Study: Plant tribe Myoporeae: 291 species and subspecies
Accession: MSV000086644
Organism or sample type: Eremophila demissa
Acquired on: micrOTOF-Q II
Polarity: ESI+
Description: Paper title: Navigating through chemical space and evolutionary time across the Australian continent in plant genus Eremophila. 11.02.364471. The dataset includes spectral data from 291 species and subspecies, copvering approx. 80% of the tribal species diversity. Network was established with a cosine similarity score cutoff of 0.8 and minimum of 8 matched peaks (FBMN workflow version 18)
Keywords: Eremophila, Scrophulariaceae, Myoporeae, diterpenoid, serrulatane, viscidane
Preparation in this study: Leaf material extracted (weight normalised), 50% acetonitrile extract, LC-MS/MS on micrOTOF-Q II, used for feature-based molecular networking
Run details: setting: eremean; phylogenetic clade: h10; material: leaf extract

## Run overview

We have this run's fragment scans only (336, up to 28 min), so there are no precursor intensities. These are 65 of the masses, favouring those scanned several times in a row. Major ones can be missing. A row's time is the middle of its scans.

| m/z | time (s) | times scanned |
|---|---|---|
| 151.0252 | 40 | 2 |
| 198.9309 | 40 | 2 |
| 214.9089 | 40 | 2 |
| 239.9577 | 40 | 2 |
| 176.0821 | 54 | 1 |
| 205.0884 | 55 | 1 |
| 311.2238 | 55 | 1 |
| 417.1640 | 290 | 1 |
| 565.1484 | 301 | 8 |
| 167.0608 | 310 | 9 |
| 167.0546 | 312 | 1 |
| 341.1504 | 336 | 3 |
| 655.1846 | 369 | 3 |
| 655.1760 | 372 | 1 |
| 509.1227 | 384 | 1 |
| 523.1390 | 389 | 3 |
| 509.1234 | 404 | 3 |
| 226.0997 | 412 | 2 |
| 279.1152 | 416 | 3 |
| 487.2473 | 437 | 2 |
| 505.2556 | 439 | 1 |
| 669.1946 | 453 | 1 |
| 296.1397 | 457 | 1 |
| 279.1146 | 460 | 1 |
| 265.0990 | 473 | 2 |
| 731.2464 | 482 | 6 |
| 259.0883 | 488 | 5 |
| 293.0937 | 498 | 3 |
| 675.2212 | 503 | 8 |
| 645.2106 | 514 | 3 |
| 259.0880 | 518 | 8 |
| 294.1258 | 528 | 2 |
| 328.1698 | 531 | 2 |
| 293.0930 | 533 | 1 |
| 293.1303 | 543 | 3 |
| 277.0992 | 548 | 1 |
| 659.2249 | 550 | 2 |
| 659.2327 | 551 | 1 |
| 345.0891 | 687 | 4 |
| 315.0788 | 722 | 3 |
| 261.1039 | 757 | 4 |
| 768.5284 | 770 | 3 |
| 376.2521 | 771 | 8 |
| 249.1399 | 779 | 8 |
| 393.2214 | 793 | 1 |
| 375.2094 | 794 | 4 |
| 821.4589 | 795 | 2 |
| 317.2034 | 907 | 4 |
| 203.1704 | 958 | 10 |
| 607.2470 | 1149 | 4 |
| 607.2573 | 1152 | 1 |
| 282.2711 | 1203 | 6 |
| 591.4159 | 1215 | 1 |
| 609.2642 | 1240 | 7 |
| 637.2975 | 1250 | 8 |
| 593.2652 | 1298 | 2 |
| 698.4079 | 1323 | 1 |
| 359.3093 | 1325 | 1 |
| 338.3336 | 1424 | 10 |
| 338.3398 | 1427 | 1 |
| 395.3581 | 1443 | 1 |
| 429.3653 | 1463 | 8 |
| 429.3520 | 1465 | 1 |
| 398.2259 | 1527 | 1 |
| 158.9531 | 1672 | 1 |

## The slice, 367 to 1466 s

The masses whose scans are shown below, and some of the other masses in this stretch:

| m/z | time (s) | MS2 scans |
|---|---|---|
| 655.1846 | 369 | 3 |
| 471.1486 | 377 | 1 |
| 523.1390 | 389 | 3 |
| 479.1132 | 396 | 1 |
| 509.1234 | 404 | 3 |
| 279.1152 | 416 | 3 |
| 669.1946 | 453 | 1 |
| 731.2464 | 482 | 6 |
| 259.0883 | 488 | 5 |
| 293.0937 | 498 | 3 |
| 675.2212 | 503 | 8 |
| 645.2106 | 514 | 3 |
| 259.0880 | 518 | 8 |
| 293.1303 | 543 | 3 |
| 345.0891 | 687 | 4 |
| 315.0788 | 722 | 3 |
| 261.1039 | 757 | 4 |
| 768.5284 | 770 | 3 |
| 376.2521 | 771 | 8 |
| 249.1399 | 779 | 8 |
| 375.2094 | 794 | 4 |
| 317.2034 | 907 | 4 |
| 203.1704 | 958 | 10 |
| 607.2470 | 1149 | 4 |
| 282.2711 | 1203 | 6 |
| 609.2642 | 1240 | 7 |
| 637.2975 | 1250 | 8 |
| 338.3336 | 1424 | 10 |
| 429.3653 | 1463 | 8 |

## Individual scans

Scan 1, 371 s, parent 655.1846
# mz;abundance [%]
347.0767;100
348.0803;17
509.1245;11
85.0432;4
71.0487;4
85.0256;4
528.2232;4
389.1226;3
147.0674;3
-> Ion formula C29H35O17+; adduct and structure open.
Assigned peaks:
347.0767: C17H15O8+
509.1245: C23H25O13+

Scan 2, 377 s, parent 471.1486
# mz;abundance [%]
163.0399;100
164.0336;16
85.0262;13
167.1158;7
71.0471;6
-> Ion formula C21H27O12+; adduct and structure open.
Ranked candidates for C21H26O12 [M+H]+:
CC1OC(OCC2OC(Oc3ccc4ccc(=O)oc4c3)C(O)C(O)C2O)C(O)C(O)C1O, p=0.13
CC1OC(OC2C(Oc3ccc4ccc(=O)oc4c3)OC(CO)C(O)C2O)C(O)C(O)C1O, p=0.04
something else, p=0.83
Assigned peaks:
163.0399: C9H7O3+

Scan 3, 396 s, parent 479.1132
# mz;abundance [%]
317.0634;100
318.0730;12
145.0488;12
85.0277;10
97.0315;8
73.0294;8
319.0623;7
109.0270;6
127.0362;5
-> Ion formula C22H23O12+; adduct and structure open.
Assigned peaks:
73.0294: C3H5O2+
85.0277: C4H5O2+
109.0270: C6H5O2+
145.0488: C6H9O4+
317.0634: C16H13O7+

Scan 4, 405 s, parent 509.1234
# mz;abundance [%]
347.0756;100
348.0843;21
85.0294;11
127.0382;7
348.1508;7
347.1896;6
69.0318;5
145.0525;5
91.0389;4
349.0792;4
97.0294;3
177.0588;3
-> Likely formula C23H24O13 ([M+H]+, ion C23H25O13+).
Assigned peaks:
69.0318: C4H5O+
85.0294: C4H5O2+
127.0382: C6H7O3+
347.0756: C17H15O8+

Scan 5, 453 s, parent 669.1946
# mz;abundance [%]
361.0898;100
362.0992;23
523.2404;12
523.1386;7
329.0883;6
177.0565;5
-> Likely formula C30H36O17 ([M+H]+, ion C30H37O17+).
Assigned peaks:
177.0565: C10H9O3+
329.0883: C14H17O9+
523.1386: C24H27O13+

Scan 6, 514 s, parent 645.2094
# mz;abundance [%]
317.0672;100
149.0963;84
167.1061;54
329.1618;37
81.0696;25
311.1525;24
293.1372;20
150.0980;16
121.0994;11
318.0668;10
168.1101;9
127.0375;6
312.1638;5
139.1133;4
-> Likely formula C32H36O14 ([M+H]+, ion C32H37O14+). Class: Flavonoids.
Ranked candidates for C32H36O14 [M+H]+:
COc1cc(-c2oc3cc(O)cc(O)c3c(=O)c2OC2OC(COC(=O)C3=CCC(C(C)(C)O)CC3)C(O)C(O)C2O)ccc1O (in silico), p=0.17
something else, p=0.83
Assigned peaks:
81.0696: C6H9+
121.0994: C9H13+
127.0375: C6H7O3+
139.1133: C9H15O+
149.0963: C10H13O+
167.1061: C10H15O2+
293.1372: C16H21O5+
317.0672: C16H13O7+
329.1618: C16H25O7+

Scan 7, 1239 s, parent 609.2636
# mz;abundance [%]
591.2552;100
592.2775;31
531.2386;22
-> Best ion formula, uncertain: C32H42NaO10+. A better scan would help confirm this.
Assigned peaks:
591.2552: C32H40NaO9+ loss of H2O

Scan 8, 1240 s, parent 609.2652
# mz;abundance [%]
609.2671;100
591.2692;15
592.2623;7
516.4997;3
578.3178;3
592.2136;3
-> Best ion formula, uncertain: C32H42NaO10+. A better scan would help confirm this.

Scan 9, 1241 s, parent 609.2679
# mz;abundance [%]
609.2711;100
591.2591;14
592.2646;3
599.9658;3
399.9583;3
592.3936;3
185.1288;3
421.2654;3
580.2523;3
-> Best ion formula, uncertain: C32H42NaO10+. A better scan would help confirm this.

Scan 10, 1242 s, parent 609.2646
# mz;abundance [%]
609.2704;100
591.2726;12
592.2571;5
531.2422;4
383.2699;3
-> Best ion formula, uncertain: C32H42NaO10+. A better scan would help confirm this.

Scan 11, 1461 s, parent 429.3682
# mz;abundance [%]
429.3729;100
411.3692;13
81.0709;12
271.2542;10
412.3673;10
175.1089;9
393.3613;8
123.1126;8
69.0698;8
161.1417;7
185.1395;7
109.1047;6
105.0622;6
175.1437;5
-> Best ion formula, uncertain: C29H49O2+. A better scan would help confirm this.

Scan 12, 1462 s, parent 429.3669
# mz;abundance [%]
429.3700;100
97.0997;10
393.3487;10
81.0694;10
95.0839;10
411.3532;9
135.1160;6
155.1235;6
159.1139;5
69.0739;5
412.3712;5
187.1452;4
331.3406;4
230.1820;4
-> Best ion formula, uncertain: C29H49O2+. A better scan would help confirm this.

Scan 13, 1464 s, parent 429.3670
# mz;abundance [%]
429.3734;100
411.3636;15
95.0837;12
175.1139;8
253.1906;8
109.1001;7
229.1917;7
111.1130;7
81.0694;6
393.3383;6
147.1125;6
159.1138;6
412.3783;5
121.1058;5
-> Best ion formula, uncertain: C29H49O2+. A better scan would help confirm this.

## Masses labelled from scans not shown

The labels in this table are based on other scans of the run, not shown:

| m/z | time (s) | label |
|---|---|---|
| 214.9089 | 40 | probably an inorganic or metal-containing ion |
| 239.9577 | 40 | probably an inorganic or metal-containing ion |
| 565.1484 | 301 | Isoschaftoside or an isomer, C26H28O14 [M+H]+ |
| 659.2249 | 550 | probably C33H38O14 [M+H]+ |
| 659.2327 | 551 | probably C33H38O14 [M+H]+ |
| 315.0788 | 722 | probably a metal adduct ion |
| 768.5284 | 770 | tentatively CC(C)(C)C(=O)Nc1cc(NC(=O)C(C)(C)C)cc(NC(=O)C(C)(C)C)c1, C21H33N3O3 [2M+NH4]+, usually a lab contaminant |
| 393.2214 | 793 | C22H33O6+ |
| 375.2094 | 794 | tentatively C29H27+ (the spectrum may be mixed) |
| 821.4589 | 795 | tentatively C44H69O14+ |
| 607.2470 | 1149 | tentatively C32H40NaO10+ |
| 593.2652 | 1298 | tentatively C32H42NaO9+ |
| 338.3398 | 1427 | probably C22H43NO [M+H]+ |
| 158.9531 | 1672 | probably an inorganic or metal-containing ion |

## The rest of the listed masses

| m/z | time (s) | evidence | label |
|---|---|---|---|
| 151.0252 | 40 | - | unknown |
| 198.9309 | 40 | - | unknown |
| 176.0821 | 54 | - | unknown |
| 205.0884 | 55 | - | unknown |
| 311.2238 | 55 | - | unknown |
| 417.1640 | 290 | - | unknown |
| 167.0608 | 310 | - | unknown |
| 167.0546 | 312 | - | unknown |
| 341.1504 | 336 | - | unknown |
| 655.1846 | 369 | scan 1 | C29H35O17+ |
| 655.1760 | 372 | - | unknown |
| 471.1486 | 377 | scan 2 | C21H27O12+ |
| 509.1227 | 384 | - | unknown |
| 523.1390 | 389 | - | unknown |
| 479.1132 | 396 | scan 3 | C22H23O12+ |
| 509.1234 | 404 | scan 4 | probably C23H24O13 [M+H]+ |
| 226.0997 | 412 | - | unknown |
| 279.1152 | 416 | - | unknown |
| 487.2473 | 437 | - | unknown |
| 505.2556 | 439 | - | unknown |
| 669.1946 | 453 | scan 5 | probably C30H36O17 [M+H]+ |
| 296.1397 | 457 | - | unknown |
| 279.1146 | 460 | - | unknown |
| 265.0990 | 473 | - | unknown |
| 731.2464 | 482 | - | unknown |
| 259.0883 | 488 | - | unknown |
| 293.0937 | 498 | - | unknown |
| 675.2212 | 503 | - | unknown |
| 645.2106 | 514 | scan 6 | probably C32H36O14 [M+H]+ |
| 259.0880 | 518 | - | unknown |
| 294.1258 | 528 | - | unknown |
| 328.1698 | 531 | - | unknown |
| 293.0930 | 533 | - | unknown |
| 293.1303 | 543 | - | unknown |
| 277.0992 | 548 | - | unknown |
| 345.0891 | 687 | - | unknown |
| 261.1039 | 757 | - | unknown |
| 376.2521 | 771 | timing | probably [M+H]+ of the molecule that gives 768.5284 (C21H33N3O3), usually a lab contaminant |
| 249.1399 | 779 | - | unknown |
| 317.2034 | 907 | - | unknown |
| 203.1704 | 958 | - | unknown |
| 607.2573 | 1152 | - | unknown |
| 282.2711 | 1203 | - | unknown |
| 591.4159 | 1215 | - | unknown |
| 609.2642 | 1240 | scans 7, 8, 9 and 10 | tentatively C32H42NaO10+ |
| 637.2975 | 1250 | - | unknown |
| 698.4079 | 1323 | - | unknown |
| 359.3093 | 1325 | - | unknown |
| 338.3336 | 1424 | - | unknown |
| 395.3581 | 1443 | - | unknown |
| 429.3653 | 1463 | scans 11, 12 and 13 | tentatively C29H49O2+ |
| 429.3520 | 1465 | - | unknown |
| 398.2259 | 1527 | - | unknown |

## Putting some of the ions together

- At 770 s, 2 masses probably come from one molecule, tentatively CC(C)(C)C(=O)Nc1cc(NC(=O)C(C)(C)C)cc(NC(=O)C(C)(C)C)c1 (C21H33N3O3), usually a lab contaminant: 768.5284 [2M+NH4]+ and 376.2521 [M+H]+.